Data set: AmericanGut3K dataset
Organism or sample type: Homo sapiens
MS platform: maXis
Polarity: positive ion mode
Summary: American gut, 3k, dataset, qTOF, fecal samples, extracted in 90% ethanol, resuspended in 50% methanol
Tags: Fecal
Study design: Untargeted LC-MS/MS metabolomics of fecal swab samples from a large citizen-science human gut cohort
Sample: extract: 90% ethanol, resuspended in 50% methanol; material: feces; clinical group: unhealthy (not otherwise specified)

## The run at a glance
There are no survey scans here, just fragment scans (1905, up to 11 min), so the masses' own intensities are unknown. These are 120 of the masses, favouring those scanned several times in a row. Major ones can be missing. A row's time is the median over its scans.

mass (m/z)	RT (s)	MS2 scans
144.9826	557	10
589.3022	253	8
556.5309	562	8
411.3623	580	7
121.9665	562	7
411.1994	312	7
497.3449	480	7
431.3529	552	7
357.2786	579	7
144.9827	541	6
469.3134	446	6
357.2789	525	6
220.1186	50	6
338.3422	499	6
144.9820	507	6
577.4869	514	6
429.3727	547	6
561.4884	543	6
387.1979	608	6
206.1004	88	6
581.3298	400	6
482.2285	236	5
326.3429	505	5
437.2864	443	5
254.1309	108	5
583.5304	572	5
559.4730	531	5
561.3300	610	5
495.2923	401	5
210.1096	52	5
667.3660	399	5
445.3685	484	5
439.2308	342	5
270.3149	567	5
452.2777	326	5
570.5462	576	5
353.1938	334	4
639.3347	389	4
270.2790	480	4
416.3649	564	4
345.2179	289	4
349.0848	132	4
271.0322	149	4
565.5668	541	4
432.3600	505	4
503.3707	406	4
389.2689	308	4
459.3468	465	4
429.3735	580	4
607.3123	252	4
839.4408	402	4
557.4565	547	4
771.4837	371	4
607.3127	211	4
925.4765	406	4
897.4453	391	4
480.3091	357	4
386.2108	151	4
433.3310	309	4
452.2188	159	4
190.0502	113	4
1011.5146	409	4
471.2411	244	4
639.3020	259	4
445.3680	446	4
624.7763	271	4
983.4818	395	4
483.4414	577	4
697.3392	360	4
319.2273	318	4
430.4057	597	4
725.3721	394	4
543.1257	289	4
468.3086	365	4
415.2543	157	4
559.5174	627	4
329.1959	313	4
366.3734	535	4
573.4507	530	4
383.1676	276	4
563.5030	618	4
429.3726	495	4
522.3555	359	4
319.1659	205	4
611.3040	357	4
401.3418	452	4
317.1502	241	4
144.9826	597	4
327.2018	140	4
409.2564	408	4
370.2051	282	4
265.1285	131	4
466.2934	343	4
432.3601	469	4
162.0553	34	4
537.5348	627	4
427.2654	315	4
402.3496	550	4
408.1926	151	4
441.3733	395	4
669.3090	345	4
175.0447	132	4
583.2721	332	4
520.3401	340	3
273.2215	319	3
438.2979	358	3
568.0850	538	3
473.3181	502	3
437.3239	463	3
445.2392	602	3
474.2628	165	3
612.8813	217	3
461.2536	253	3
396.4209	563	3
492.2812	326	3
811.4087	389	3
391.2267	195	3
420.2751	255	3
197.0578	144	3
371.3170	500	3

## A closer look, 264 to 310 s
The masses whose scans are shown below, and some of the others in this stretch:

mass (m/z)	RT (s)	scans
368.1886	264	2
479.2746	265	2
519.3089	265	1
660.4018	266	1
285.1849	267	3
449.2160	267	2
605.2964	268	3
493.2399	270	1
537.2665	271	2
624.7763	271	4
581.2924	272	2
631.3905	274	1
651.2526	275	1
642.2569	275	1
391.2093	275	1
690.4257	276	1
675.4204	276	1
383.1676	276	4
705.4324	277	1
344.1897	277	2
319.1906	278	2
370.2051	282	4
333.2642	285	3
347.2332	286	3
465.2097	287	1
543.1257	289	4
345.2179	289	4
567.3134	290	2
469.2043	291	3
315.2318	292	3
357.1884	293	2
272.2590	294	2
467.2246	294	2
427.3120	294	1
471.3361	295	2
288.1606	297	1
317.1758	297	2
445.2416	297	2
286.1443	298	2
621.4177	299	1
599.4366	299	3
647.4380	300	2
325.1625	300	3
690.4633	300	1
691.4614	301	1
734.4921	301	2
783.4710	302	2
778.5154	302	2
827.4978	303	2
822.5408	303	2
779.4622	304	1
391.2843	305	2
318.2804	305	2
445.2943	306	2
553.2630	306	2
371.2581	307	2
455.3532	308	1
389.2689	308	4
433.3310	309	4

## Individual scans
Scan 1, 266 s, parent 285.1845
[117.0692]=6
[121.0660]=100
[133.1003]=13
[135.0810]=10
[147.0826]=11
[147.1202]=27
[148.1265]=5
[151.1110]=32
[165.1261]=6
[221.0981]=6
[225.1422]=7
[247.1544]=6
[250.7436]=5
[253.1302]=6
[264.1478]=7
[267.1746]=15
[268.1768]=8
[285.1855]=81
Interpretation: Mass differences fit H2O to 267.1746. Composition C19H25O2+; not identified further. This scan alone may not settle the call.

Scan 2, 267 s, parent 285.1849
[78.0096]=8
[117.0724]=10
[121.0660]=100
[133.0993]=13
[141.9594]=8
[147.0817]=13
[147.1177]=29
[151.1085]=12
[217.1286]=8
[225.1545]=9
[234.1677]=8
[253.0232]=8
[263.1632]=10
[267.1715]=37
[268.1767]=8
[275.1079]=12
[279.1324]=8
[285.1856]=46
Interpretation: Composition C19H25O2+; not identified further. This scan alone may not settle the call.

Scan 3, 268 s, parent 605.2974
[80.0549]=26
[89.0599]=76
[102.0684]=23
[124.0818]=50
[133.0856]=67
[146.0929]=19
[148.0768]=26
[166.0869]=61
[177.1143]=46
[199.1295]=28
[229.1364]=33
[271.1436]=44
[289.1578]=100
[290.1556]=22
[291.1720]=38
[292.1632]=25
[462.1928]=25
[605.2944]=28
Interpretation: C33H41N4O7+; most likely C33H40N4O7 as [M+H]+. No structure assigned. This scan alone may not settle the call. (p = 0.79)

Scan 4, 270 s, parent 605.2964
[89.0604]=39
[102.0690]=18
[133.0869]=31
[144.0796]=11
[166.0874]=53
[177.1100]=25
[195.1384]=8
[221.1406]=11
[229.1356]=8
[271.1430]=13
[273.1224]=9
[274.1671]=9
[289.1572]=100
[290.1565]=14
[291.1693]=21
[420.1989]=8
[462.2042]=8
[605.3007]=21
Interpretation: C33H41N4O7+; most likely C33H40N4O7 as [M+H]+. No structure assigned. (p = 0.81)

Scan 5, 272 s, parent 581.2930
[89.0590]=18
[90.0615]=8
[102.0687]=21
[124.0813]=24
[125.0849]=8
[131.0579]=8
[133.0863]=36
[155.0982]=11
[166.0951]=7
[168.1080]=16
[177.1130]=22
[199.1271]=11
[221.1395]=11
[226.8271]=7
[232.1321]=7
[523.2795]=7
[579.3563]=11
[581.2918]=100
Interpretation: Small ions: 89.0590 C4H9O2+. Often a marker: 89.0590 (polyethylene glycol unit); isomers are possible. Formula: undetermined. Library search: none.

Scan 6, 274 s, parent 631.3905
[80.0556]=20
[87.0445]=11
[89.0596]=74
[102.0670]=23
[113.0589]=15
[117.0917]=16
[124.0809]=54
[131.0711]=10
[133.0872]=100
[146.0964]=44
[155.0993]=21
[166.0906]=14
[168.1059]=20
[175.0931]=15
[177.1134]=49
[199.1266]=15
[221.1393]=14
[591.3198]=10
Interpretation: Small ions: 146.0964 C10H12N+, 117.0917 C6H13O2+, 89.0596 C4H9O2+, 87.0445 C4H7O2+. Often a marker: 89.0596 (polyethylene glycol unit); isomers are possible. Formula: undetermined. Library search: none.

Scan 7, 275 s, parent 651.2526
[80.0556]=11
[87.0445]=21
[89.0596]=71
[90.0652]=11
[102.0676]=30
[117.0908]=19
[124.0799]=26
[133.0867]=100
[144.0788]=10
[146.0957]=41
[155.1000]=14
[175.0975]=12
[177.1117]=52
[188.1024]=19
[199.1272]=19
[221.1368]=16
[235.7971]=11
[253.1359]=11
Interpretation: Small ions: 146.0957 C10H12N+, 89.0596 C4H9O2+, 87.0445 C4H7O2+. Often a marker: 89.0596 (polyethylene glycol unit); isomers are possible. Formula: undetermined. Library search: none.

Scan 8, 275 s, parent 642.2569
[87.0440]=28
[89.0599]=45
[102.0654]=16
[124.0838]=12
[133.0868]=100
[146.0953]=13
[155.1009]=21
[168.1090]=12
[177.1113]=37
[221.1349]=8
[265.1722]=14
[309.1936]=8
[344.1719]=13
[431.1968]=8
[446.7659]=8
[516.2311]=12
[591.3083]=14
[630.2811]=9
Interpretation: Small ions: 146.0953 C10H12N+, 102.0654 C3H8N3O+, 89.0599 C4H9O2+, 87.0440 C4H7O2+. Often a marker: 89.0599 (polyethylene glycol unit); isomers are possible. Formula: undetermined. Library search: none.

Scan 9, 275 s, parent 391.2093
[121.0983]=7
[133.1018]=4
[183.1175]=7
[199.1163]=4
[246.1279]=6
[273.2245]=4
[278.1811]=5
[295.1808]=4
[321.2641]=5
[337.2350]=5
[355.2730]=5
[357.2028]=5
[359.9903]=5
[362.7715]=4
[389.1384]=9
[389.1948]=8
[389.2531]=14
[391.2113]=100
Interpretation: Tentative composition C22H31O6+. This scan alone may not settle the call.

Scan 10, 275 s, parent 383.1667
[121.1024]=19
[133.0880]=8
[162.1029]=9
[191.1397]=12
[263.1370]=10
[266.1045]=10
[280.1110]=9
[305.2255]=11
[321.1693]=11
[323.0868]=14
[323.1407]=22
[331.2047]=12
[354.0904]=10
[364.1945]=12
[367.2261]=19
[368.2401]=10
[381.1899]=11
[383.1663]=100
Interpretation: Tentative composition C17H28NaO8+. This scan alone may not settle the call.

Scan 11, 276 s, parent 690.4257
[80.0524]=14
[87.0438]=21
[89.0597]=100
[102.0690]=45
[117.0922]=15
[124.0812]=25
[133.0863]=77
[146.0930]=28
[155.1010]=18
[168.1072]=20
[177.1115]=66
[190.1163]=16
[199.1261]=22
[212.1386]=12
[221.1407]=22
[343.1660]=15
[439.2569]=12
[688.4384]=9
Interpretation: Small ions: 89.0597 C4H9O2+, 87.0438 C4H7O2+. Often a marker: 89.0597 (polyethylene glycol unit); isomers are possible. Formula: undetermined. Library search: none.

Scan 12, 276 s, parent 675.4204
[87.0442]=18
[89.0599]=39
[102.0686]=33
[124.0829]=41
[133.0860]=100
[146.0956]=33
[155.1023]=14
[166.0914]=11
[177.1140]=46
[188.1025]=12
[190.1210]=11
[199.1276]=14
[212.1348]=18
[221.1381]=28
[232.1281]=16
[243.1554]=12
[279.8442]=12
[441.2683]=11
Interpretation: Small ions: 146.0956 C10H12N+, 89.0599 C4H9O2+, 87.0442 C4H7O2+. Often a marker: 89.0599 (polyethylene glycol unit); isomers are possible. Formula: undetermined. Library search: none.

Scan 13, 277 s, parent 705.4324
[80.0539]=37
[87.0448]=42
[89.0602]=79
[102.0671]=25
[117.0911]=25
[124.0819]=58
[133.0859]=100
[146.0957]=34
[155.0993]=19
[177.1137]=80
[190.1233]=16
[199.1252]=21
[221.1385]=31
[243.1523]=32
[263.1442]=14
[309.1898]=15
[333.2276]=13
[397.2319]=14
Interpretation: Small ions: 146.0957 C10H12N+, 117.0911 C6H13O2+, 89.0602 C4H9O2+, 87.0448 C4H7O2+. Often a marker: 89.0602 (polyethylene glycol unit); isomers are possible. Formula: undetermined. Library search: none.

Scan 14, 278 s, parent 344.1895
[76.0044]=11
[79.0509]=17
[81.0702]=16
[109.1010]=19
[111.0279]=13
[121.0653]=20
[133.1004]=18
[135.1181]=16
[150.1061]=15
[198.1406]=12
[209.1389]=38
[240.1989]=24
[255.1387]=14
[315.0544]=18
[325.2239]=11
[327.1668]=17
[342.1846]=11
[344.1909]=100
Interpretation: Small ions: 121.0653 C8H9O+, 109.1010 C8H13+, 81.0702 C6H9+. Formula: undetermined. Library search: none.

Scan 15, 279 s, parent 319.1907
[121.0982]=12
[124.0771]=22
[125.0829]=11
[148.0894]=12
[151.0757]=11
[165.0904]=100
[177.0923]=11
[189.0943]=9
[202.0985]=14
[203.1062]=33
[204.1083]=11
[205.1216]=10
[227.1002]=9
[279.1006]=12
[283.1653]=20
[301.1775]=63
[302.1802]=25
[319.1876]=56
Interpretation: Fragments: 301.1775 C19H25O3+, 203.1062 C13H15O2+, 165.0904 C10H13O2+. Composition C19H27O4+; not identified further. (p = 0.99)

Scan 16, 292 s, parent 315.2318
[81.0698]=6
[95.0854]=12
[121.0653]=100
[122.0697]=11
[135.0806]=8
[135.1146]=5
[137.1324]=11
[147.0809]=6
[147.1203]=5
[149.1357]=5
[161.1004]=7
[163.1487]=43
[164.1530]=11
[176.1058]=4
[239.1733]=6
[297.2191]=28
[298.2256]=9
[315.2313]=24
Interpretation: C21H31O2+; most likely C21H30O2 as [M+H]+. No structure assigned. (p = 0.95). Likely class: Steroids and steroid derivatives.
Structure candidates for C21H30O2 [M+H]+, most likely first:
CC(O)C1CCC2C3CCC4=CC(=O)C=CC4(C)C3CCC12C (in silico) 0.11
CCC1(O)CCC2C3CCC4=CC(=O)C=CC4(C)C3CCC21C 0.06
not listed 0.83

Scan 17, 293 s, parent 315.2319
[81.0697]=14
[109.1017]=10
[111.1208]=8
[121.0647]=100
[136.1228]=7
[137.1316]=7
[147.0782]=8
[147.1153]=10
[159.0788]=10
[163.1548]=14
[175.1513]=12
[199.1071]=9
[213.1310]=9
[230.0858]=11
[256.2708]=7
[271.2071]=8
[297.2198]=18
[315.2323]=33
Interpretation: Assigned product ions: 297.2198 C21H29O+, 121.0647 C8H9O+, 109.1017 C8H13+, 81.0697 C6H9+. Composition C21H31O2+; not identified further. (p = 0.98).
Structure candidates for C21H30O2 [M+H]+, most likely first:
3-Methoxy-19-nor-17alpha-pregna-1,3,5(10)-trien-17beta-ol, CCC1(O)CCC2C3CCc4cc(OC)ccc4C3CCC21C 0.05
CCC1CC2C3CCc4cc(OC)ccc4C3CCC2(C)C1O 0.05
CCC12CCC3c4ccc(OC)cc4CCC3C1CCCC2O 0.04
not listed 0.86

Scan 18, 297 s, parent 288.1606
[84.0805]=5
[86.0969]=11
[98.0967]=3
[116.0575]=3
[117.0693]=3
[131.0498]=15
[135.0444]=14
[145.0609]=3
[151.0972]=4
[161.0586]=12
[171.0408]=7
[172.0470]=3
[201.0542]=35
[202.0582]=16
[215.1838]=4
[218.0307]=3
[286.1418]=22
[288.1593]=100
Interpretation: C17H22NO3+; most likely C17H21NO3 as [M+H]+. No structure assigned. (p = 0.94). Likely class: Benzodioxoles.
Structure candidates for C17H21NO3 [M+H]+, most likely first:
5-(1,3-benzodioxol-5-yl)-1-piperidin-1-ylpent-4-en-1-one, O=C(CCC=Cc1ccc2c(c1)OCO2)N1CCCCC1 (in silico) 0.15
not listed 0.85

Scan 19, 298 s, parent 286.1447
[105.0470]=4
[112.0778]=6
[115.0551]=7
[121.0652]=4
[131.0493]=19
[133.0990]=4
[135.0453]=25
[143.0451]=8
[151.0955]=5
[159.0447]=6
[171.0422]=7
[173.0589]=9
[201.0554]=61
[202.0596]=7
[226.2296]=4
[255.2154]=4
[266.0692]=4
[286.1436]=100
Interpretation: Composition C17H20NO3+; not identified further. (p = 1.00) Likely class: Benzodioxoles.

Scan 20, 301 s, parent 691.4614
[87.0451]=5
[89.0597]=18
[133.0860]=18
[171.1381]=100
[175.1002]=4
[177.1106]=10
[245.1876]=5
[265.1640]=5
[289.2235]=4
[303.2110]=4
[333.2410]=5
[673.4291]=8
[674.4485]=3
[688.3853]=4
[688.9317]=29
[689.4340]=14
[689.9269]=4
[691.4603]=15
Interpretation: Tentative composition C32H68NO14+. The selected precursor is its M+1 isotope peak. (p = 0.53)

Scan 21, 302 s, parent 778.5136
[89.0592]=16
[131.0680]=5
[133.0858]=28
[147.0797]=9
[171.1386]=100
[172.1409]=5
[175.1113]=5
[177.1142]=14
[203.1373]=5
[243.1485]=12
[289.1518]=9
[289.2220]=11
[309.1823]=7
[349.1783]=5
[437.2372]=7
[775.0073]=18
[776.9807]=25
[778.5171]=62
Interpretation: Composition C36H76NO16+; not identified further. This ion alone may not settle the call. (p = 0.91)

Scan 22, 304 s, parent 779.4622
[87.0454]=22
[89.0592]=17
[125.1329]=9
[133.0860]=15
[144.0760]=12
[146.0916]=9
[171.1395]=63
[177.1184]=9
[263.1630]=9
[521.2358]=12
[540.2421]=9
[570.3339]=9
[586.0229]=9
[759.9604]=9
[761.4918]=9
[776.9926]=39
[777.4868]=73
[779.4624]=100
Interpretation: Small ions: 146.0916 C5H12N3O2+, 144.0760 C5H10N3O2+, 125.1329 C9H17+, 89.0592 C4H9O2+. Often a marker: 89.0592 (polyethylene glycol unit); isomers are possible. Formula: undetermined. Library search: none.

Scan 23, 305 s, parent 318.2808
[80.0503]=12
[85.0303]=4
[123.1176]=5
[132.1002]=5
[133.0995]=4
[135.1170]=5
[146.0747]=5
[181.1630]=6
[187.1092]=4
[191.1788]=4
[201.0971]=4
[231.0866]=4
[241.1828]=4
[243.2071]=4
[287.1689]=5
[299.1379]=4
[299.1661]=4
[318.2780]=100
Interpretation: Tentative composition C21H36NO+. This scan alone may not settle the call.

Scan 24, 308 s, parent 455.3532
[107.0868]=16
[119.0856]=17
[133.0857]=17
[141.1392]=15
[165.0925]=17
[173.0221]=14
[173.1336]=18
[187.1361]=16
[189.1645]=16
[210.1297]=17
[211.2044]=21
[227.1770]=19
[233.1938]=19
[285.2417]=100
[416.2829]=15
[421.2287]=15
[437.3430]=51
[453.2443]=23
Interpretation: Mass differences fit H2O to 437.3430. Assigned product ions: 437.3430 C30H45O2+, 285.2417 C17H33O3+, 211.2044 C14H27O+, 189.1645 C14H21+, 119.0856 C9H11+. Composition C30H47O3+; not identified further.

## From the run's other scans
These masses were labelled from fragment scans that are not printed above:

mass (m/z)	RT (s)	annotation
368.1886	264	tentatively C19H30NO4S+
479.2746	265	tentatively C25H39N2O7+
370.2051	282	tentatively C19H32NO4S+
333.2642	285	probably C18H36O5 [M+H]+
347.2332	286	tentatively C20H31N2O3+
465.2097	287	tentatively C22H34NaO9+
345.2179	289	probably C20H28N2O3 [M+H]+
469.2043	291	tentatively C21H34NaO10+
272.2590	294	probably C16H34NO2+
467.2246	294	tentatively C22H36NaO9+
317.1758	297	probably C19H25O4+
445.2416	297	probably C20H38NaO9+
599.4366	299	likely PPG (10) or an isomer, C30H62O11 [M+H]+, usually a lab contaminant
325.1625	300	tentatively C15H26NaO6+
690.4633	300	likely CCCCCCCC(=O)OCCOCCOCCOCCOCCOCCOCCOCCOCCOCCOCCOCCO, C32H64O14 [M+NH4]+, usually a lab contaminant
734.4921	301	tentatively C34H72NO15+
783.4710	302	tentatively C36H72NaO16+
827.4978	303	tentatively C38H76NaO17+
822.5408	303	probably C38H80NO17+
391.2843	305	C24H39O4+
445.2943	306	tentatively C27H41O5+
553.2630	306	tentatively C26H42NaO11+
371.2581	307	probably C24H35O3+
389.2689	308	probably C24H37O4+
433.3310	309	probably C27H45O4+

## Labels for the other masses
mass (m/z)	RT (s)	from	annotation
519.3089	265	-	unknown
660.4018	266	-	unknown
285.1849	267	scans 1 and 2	probably C19H25O2+
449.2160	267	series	likely a PEG-type polymer or detergent, one of a series 44.026 Da apart in neutral mass
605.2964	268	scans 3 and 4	probably C33H40N4O7 [M+H]+
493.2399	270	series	likely a PEG-type polymer or detergent, one of a series 44.026 Da apart in neutral mass
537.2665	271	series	likely a PEG-type polymer or detergent, one of a series 44.026 Da apart in neutral mass
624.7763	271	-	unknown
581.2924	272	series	likely a PEG-type polymer or detergent, one of a series 44.026 Da apart in neutral mass
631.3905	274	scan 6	unknown
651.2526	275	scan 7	unknown
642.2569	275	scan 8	unknown
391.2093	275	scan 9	tentatively C22H31O6+
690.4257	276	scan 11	unknown
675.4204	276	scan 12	unknown
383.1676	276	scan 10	tentatively C17H28NaO8+
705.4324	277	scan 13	unknown
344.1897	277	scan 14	unknown
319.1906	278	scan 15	C19H27O4+
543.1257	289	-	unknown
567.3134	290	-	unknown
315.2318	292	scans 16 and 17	probably C21H30O2 [M+H]+
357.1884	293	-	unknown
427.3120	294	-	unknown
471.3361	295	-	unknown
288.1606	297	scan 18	probably C17H21NO3 [M+H]+
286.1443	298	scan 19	C17H20NO3+
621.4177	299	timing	probably [M+Na]+ of the molecule that gives 599.4366 (likely PPG (10) or an isomer), usually a lab contaminant
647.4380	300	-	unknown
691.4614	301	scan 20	perhaps an isotope peak of C32H68NO14+
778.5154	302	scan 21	probably C36H76NO16+
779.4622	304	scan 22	unknown
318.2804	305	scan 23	tentatively C21H36NO+
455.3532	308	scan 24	probably C30H47O3+

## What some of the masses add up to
- At 299 s, 2 masses probably come from one molecule, likely PPG (10) or an isomer (C30H62O11), usually a lab contaminant: 599.4366 [M+H]+ and 621.4177 [M+Na]+.